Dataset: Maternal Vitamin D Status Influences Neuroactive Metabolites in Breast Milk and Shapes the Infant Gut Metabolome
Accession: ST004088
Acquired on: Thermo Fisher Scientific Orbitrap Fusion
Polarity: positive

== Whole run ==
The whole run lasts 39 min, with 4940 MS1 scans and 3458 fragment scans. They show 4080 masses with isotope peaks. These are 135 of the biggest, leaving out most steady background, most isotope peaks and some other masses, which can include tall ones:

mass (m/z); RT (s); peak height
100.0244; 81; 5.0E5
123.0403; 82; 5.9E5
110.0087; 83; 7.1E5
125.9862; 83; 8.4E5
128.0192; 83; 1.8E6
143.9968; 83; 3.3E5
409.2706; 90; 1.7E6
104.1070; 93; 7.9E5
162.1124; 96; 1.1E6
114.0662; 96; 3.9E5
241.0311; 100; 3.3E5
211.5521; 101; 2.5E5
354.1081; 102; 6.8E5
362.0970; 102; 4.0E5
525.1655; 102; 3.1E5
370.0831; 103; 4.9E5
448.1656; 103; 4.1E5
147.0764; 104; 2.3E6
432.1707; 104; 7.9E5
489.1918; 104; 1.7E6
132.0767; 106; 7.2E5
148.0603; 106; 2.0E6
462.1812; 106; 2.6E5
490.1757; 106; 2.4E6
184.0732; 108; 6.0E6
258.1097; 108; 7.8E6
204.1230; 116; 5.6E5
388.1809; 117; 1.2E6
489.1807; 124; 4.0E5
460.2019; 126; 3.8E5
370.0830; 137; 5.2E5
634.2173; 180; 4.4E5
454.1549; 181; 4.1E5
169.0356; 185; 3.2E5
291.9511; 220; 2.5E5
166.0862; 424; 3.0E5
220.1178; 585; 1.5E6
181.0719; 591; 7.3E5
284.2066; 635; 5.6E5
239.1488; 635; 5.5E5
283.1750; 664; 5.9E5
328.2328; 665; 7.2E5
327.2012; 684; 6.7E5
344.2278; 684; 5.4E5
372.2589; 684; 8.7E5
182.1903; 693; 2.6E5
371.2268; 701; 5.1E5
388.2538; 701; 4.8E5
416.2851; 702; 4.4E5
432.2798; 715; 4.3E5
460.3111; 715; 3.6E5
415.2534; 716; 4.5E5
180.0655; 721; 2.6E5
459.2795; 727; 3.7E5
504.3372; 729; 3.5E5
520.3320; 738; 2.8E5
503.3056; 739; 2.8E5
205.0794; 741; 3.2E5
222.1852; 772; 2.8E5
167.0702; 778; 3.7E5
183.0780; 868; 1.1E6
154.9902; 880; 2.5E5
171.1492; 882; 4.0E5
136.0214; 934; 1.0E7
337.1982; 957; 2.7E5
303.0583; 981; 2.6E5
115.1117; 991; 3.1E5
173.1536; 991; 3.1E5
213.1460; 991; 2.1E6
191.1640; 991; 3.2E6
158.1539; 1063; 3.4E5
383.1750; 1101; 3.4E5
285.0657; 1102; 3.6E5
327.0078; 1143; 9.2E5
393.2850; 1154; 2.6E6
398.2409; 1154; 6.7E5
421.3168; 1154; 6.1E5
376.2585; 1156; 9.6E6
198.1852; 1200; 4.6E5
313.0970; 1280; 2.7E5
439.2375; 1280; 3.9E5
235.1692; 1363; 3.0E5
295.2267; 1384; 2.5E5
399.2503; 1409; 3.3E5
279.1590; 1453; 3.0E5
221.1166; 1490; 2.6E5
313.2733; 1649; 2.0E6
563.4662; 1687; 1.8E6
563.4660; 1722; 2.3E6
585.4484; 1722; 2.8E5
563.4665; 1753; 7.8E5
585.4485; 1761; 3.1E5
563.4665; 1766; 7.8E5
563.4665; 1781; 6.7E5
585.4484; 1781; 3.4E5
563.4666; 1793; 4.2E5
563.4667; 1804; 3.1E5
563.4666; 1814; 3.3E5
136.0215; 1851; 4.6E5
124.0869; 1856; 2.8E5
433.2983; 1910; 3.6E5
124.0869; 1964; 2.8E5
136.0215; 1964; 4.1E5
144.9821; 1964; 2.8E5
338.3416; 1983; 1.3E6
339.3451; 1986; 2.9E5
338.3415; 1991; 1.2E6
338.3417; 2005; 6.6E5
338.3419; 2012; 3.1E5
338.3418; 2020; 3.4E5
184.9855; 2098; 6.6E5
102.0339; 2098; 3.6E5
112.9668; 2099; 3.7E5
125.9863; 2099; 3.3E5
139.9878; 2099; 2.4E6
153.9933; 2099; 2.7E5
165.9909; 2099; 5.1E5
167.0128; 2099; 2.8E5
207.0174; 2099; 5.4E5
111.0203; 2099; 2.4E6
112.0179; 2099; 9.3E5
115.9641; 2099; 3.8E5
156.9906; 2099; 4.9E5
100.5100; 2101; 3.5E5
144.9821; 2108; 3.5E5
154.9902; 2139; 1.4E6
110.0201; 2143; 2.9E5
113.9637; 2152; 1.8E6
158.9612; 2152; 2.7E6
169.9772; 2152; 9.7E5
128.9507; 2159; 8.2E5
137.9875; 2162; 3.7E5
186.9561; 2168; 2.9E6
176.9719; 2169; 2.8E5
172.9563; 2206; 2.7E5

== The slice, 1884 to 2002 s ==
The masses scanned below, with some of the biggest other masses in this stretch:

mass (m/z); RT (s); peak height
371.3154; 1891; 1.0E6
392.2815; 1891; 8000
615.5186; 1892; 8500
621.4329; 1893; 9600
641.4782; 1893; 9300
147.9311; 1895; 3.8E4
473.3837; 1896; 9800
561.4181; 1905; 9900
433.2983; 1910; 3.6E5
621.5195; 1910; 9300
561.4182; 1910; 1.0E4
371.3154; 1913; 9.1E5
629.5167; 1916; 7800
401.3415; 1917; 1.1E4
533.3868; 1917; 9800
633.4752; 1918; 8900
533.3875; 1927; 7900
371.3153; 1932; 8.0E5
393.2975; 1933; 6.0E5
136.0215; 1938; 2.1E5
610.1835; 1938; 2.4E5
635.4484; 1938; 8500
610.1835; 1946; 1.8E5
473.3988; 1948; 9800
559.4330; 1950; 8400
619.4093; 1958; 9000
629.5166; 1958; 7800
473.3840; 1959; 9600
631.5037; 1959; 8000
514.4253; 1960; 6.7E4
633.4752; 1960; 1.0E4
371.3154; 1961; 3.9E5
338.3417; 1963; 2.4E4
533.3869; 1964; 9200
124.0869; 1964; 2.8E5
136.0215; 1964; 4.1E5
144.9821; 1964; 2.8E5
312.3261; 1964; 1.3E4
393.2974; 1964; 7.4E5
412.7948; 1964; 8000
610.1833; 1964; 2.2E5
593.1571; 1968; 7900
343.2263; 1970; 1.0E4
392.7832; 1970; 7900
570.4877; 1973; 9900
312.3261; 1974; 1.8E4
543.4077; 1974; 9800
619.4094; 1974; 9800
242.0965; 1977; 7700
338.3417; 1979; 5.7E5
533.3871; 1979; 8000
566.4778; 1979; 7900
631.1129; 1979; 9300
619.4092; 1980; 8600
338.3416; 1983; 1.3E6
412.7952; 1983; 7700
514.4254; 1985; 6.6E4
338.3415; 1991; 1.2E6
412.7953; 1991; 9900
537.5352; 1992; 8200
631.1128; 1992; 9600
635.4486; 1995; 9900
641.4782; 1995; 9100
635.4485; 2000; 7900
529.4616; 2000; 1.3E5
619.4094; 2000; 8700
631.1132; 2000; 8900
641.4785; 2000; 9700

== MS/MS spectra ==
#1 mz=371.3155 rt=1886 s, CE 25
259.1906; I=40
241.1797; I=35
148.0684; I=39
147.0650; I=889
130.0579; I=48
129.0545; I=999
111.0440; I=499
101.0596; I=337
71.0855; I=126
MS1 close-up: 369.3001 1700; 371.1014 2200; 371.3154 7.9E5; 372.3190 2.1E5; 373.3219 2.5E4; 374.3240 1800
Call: C22H42O4, seen as [M+H]+. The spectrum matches Di(2-ethylhexyl) adipate, CCCCC(CC)COC(=O)CCCCC(=O)OCC(CC)CCCC (MSI level 2). Regioisomers cannot be ruled out by MS2. Compound class: Lipids and lipid-like molecules / Fatty Acyls.
Fragment ions: 71.0855 C5H11+ | 101.0596 C5H9O2+ | 111.0440 C6H7O2+ | 129.0545 C6H9O3+ | 147.0650 C6H11O4+ | 241.1797 C14H25O3+ loss of C8H18O | 259.1906 C14H27O4+ loss of C8H16

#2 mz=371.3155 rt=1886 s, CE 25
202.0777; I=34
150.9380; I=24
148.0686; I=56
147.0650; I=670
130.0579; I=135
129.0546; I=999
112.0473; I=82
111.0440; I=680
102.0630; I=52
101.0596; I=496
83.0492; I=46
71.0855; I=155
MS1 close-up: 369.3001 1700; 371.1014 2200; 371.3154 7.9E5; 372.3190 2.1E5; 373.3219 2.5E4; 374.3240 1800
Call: Putatively Di(2-ethylhexyl) adipate (C22H42O4, [M+H]+): CCCCC(CC)COC(=O)CCCCC(=O)OCC(CC)CCCC. (Fatty Acyls).
Fragment ions: 71.0855 C5H11+ | 83.0492 C5H7O+ | 101.0596 C5H9O2+ | 111.0440 C6H7O2+ | 129.0546 C6H9O3+ | 147.0650 C6H11O4+

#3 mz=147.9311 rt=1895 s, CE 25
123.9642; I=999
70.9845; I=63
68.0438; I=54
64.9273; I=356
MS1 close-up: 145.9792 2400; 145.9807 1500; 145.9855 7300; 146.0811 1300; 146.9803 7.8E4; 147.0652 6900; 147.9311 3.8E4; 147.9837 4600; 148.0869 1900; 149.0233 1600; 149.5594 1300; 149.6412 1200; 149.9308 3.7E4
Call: Reads as inorganic or metal-containing ion.

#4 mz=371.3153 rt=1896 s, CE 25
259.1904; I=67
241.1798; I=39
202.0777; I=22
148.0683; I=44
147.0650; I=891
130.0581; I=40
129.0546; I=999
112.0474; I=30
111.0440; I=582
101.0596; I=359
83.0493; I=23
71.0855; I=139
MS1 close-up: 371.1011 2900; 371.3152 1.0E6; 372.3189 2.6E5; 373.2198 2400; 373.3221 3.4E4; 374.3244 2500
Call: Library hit: Di(2-ethylhexyl) adipate; C22H42O4; [M+H]+; CCCCC(CC)COC(=O)CCCCC(=O)OCC(CC)CCCC. Stereochemistry is not determined. Class: Fatty Acyls.
Fragment ions: 71.0855 C5H11+ | 83.0493 C5H7O+ | 101.0596 C5H9O2+ | 111.0440 C6H7O2+ | 129.0546 C6H9O3+ | 147.0650 C6H11O4+ | 241.1798 C14H25O3+ loss of C8H18O | 259.1904 C14H27O4+ loss of C8H16

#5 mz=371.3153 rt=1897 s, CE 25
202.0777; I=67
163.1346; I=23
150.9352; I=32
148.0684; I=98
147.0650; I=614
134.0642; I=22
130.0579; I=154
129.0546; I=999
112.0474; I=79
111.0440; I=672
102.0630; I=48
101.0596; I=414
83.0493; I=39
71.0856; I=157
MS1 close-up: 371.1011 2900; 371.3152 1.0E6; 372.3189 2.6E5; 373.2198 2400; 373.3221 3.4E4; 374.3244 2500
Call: Tentative: Di(2-ethylhexyl) adipate (C22H42O4, [M+H]+), C(=O)(CCCCC(=O)OCC(CC)CCCC)OCC(CC)CCCC, or a close isomer. Class: Fatty Acyls.
Fragment ions: 71.0856 C5H11+ | 83.0493 C5H7O+ | 101.0596 C5H9O2+ | 111.0440 C6H7O2+ | 129.0546 C6H9O3+ | 147.0650 C6H11O4+

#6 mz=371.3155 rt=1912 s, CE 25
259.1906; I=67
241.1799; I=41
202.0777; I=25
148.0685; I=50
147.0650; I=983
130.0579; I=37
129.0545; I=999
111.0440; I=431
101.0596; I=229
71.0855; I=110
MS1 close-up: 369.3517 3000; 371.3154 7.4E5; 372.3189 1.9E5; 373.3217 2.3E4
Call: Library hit: Di(2-ethylhexyl) adipate; C22H42O4; [M+H]+; CCCCC(CC)COC(=O)CCCCC(=O)OCC(CC)CCCC.
Fragment ions: 71.0855 C5H11+ | 101.0596 C5H9O2+ | 111.0440 C6H7O2+ | 129.0545 C6H9O3+ | 147.0650 C6H11O4+ | 241.1799 C14H25O3+ loss of C8H18O | 259.1906 C14H27O4+ loss of C8H16

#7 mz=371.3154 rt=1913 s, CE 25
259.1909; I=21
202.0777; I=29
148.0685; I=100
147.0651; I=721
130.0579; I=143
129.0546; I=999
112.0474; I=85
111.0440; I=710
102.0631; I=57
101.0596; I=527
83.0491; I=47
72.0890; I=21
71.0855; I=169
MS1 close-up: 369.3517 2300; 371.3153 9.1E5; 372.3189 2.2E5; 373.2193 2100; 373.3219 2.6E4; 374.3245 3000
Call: [M+H]+ of Di(2-ethylhexyl) adipate (C22H42O4); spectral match. CCCCC(CC)COC(=O)CCCCC(=O)OCC(CC)CCCC. Belongs to Fatty Acyls.
Fragment ions: 71.0855 C5H11+ | 83.0491 C5H7O+ | 101.0596 C5H9O2+ | 111.0440 C6H7O2+ | 129.0546 C6H9O3+ | 147.0651 C6H11O4+ | 259.1909 C14H27O4+ loss of C8H16

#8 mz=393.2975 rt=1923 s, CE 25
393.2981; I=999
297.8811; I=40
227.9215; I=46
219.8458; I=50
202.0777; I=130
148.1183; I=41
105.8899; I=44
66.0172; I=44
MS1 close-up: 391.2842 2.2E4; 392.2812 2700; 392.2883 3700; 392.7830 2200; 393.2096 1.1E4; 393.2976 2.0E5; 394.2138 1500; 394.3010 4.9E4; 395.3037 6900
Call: Ion formula probably C22H42NaO4+. This scan alone may not settle the call.

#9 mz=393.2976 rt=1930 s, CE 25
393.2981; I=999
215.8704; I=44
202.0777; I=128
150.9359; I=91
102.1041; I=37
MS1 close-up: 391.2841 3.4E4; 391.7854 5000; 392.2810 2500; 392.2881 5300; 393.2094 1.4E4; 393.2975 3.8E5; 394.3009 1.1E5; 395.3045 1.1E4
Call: Ion formula probably C22H42NaO4+. This scan alone may not settle the call.

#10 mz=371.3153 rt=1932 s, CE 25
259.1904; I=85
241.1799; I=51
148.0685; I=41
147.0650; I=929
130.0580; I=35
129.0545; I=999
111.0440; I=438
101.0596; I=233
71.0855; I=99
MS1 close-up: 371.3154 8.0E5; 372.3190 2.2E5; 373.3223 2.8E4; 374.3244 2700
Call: Putatively Di(2-ethylhexyl) adipate (C22H42O4, [M+H]+): C(C)CCC(CC)COC(=O)CCCCC(=O)OCC(CC)CCCC. Class: Lipids and lipid-like molecules / Fatty Acyls.
Fragment ions: 71.0855 C5H11+ | 101.0596 C5H9O2+ | 111.0440 C6H7O2+ | 129.0545 C6H9O3+ | 147.0650 C6H11O4+ | 241.1799 C14H25O3+ loss of C8H18O | 259.1904 C14H27O4+ loss of C8H16

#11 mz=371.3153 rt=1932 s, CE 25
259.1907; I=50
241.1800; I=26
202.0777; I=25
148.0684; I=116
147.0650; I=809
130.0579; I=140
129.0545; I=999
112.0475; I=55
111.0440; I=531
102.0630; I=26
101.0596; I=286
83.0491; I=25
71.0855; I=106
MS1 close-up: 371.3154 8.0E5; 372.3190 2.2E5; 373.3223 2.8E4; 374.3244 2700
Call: Tentative: Di(2-ethylhexyl) adipate (C22H42O4, [M+H]+), CCCCC(CC)COC(=O)CCCCC(=O)OCC(CC)CCCC, or a close isomer.
Fragment ions: 71.0855 C5H11+ | 83.0491 C5H7O+ | 101.0596 C5H9O2+ | 111.0440 C6H7O2+ | 129.0545 C6H9O3+ | 147.0650 C6H11O4+ | 241.1800 C14H25O3+ loss of C8H18O | 259.1907 C14H27O4+ loss of C8H16

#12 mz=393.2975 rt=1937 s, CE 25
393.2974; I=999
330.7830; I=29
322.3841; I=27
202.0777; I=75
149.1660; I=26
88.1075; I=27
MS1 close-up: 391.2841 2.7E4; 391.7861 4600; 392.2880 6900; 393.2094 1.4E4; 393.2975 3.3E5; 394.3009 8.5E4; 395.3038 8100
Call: Ion formula C22H42NaO4+; adduct and structure open. This ion alone may not settle the call.

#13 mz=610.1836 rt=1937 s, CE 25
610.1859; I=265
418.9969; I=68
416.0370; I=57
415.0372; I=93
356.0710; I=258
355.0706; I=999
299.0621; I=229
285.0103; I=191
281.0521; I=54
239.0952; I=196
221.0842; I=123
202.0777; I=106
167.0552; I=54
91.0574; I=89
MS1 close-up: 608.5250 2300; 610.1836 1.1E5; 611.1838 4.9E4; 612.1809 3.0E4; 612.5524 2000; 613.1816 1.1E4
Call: Reads as siloxane background ion.

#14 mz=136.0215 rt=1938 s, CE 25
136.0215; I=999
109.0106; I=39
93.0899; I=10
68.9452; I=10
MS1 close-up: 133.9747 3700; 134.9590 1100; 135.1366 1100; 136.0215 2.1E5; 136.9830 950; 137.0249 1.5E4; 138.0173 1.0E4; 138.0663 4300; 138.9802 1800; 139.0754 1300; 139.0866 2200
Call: Ion formula C7H6NS+; adduct and structure open.
Fragment ions: 109.0106 C6H5S+ loss of HCN | 136.0215 C7H6NS+ (precursor)

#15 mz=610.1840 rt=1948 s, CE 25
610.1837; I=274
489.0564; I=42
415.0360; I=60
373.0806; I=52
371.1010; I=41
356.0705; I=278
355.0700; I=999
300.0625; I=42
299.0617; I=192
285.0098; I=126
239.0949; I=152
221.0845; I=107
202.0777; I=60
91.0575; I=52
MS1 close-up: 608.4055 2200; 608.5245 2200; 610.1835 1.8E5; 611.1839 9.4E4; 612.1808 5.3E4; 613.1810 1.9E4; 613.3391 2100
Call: Reads as siloxane background ion.

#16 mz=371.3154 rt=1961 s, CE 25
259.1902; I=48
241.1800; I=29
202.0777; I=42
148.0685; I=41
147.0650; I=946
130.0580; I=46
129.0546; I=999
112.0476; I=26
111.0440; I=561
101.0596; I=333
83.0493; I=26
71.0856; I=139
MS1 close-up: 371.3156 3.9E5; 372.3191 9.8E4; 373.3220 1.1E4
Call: Putatively Di(2-ethylhexyl) adipate (C22H42O4, [M+H]+): CCCCC(CC)COC(=O)CCCCC(=O)OCC(CC)CCCC Regioisomers cannot be ruled out by MS2. (Fatty Acyls).
Fragment ions: 71.0856 C5H11+ | 101.0596 C5H9O2+ | 111.0440 C6H7O2+ | 129.0546 C6H9O3+ | 147.0650 C6H11O4+ | 241.1800 C14H25O3+ loss of C8H18O | 259.1902 C14H27O4+ loss of C8H16

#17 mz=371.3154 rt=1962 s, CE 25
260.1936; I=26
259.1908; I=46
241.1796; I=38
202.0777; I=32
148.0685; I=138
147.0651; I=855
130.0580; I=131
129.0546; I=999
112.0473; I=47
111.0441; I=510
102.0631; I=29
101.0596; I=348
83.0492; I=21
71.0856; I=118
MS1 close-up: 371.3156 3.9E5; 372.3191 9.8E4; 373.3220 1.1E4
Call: Tentative: Di(2-ethylhexyl) adipate (C22H42O4, [M+H]+), CCCCC(CC)COC(=O)CCCCC(=O)OCC(CC)CCCC, or a close isomer. Compound class: Lipids and lipid-like molecules / Fatty Acyls.
Fragment ions: 71.0856 C5H11+ | 101.0596 C5H9O2+ | 111.0441 C6H7O2+ | 129.0546 C6H9O3+ | 147.0651 C6H11O4+ | 241.1796 C14H25O3+ loss of C8H18O | 259.1908 C14H27O4+ loss of C8H16

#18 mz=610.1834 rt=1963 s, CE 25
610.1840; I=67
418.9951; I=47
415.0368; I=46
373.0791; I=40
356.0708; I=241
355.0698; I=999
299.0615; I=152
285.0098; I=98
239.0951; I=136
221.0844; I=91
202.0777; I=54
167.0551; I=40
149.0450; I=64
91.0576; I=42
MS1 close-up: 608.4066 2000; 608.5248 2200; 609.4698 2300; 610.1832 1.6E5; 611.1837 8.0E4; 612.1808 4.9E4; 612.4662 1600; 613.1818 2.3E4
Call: Reads as siloxane background ion.

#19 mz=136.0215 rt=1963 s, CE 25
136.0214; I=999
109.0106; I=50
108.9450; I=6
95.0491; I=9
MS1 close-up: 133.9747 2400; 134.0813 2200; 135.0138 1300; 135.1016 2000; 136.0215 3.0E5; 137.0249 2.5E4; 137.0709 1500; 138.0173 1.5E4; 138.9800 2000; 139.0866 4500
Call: Ion formula C7H6NS+; adduct and structure open.
Fragment ions: 109.0106 C6H5S+ loss of HCN | 136.0214 C7H6NS+ (precursor)

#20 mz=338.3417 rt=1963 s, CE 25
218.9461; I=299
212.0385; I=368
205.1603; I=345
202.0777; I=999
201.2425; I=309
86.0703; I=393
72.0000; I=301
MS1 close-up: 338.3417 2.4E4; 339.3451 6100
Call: Ion formula probably C22H44NO+. This scan alone may not settle the call. Much of the strong signal is not assigned to this ion.

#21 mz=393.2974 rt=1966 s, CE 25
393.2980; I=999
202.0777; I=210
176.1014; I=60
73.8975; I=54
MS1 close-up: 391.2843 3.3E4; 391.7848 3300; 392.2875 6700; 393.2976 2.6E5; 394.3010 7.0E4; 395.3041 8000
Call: Ion formula probably C22H42NaO4+. This scan alone may not settle the call.

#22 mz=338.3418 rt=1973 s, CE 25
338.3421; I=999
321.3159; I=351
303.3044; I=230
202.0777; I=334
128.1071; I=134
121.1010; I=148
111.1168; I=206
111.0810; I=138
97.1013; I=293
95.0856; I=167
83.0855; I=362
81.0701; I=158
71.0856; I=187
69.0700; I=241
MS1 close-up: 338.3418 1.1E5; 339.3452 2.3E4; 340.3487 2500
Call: [M+H]+ of FA 22:1 amide, C22H43NO.
Fragment ions: 69.0700 C5H9+ | 71.0856 C5H11+ | 81.0701 C6H9+ | 83.0855 C6H11+ | 95.0856 C7H11+ | 97.1013 C7H13+ | 111.0810 C7H11O+ | 111.1168 C8H15+ | 121.1010 C9H13+ | 128.1071 C7H14NO+ | 303.3044 C22H39+ loss of H2O + NH3 | 321.3159 C22H41O+ loss of NH3 | 338.3421 C22H44NO+ (precursor)

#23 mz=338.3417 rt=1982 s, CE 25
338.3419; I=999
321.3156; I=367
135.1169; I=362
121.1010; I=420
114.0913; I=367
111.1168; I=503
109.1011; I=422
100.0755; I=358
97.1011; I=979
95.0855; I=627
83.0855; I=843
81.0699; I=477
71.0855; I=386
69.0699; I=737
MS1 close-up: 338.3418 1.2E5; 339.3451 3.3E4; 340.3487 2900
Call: Ion C22H44NO+, likely [M+H]+ of C22H43NO; structure open. Likely class: Fatty Acyls.
Fragment ions: 69.0699 C5H9+ | 71.0855 C5H11+ | 81.0699 C6H9+ | 83.0855 C6H11+ | 95.0855 C7H11+ | 97.1011 C7H13+ | 100.0755 C5H10NO+ | 109.1011 C8H13+ | 111.1168 C8H15+ | 114.0913 C6H12NO+ | 121.1010 C9H13+ | 135.1169 C10H15+ | 321.3156 C22H41O+ loss of NH3 | 338.3419 C22H44NO+ (precursor)

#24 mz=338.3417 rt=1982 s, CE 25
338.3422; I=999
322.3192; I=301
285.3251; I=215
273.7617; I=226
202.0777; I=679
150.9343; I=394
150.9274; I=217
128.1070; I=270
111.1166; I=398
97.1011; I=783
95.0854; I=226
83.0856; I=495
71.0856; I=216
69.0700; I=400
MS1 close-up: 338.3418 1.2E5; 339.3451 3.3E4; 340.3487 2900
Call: Ion C22H44NO+, likely [M+H]+ of C22H43NO; structure open.

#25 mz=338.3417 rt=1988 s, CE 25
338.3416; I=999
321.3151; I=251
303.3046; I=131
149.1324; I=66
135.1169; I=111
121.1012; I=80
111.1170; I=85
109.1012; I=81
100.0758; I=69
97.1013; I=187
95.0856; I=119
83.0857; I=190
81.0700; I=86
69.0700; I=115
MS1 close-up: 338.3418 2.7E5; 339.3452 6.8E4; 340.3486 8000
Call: Ion C22H44NO+, likely [M+H]+ of C22H43NO; structure open. Likely class: Fatty Acyls.
Fragment ions: 69.0700 C5H9+ | 81.0700 C6H9+ | 83.0857 C6H11+ | 95.0856 C7H11+ | 97.1013 C7H13+ | 100.0758 C5H10NO+ | 109.1012 C8H13+ | 111.1170 C8H15+ | 121.1012 C9H13+ | 135.1169 C10H15+ | 149.1324 C11H17+ | 303.3046 C22H39+ loss of H2O + NH3 | 321.3151 C22H41O+ loss of NH3 | 338.3416 C22H44NO+ (precursor)

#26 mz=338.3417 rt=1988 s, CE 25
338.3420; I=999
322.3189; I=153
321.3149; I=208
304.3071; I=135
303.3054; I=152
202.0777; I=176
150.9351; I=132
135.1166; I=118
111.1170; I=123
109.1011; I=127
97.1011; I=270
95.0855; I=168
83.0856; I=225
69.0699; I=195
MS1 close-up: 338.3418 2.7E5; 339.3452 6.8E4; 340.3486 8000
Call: Ion C22H44NO+, likely [M+H]+ of C22H43NO; structure open. Likely class: Fatty Acyls.
Fragment ions: 69.0699 C5H9+ | 83.0856 C6H11+ | 95.0855 C7H11+ | 97.1011 C7H13+ | 109.1011 C8H13+ | 111.1170 C8H15+ | 135.1166 C10H15+ | 303.3054 C22H39+ loss of H2O + NH3 | 321.3149 C22H41O+ loss of NH3 | 338.3420 C22H44NO+ (precursor)

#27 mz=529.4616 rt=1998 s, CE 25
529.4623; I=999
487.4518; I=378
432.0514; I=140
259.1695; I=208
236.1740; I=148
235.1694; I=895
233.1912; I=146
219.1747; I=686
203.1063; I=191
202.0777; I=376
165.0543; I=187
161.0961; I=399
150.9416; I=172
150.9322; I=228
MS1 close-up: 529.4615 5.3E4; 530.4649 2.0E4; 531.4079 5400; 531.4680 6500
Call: Precursor loses C2H2O to 487.4518. Formula candidates: C35H61O3+, score 0.77. The first would be C35H60O3 as [M+H]+. If C35H61O3+: assigned ions: 487.4518 C33H59O2+, 259.1695 C17H23O2+, 235.1694 C15H23O2+, 219.1747 C15H23O+, 203.1063 C13H15O2+, 165.0543 C9H9O3+, 161.0961 C11H13O+.

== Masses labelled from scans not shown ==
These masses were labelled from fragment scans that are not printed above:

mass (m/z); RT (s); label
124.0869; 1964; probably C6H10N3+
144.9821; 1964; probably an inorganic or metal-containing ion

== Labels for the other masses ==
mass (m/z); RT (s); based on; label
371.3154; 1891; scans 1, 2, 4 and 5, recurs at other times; putatively Di(2-ethylhexyl) adipate, C22H42O4 [M+H]+, usually a lab contaminant (perhaps background, or a peak's tail)
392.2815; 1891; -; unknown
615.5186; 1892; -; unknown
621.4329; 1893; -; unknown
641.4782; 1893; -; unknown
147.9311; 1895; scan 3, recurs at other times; probably an inorganic or metal-containing ion (perhaps background, or a peak's tail)
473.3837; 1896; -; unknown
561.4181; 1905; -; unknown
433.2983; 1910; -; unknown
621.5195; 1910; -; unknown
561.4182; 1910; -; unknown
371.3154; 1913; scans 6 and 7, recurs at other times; putatively Di(2-ethylhexyl) adipate, C22H42O4 [M+H]+, usually a lab contaminant (perhaps background, or a peak's tail)
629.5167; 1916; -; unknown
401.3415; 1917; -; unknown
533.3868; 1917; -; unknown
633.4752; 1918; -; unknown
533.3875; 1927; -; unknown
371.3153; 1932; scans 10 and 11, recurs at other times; putatively Di(2-ethylhexyl) adipate, C22H42O4 [M+H]+, usually a lab contaminant (perhaps background, or a peak's tail)
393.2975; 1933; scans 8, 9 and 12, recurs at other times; tentatively C22H42NaO4+ (perhaps background, or a peak's tail)
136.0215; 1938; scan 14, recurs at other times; C7H6NS+ (perhaps background, or a peak's tail)
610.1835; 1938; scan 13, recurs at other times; probably a siloxane background ion (perhaps background, or a peak's tail)
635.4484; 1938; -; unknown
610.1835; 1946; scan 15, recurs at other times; probably a siloxane background ion (perhaps background, or a peak's tail)
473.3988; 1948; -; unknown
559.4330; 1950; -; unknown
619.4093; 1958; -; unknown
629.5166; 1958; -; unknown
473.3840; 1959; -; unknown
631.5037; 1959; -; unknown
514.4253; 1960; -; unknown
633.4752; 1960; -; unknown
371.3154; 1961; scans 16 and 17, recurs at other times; putatively Di(2-ethylhexyl) adipate, C22H42O4 [M+H]+, usually a lab contaminant (perhaps background, or a peak's tail)
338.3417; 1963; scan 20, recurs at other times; tentatively C22H44NO+ (the spectrum may be mixed) (perhaps background, or a peak's tail)
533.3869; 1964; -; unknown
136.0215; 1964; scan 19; C7H6NS+
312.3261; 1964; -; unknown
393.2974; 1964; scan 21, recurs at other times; tentatively C22H42NaO4+ (perhaps background, or a peak's tail)
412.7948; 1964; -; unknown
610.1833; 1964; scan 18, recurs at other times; probably a siloxane background ion (perhaps background, or a peak's tail)
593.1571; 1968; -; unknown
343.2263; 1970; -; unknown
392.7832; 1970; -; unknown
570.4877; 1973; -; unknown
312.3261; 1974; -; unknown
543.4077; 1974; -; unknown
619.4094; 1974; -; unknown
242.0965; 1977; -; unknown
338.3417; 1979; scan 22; FA 22:1 amide, C22H43NO [M+H]+, usually a lab contaminant
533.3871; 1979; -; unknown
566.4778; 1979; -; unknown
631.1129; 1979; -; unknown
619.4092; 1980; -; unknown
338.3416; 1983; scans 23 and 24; probably C22H43NO [M+H]+
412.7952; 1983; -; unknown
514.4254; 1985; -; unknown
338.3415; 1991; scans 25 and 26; probably C22H43NO [M+H]+
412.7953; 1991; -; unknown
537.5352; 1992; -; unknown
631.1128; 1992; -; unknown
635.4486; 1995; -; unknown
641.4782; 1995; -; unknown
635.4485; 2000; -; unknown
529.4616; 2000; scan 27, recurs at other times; unknown (perhaps background, or a peak's tail)
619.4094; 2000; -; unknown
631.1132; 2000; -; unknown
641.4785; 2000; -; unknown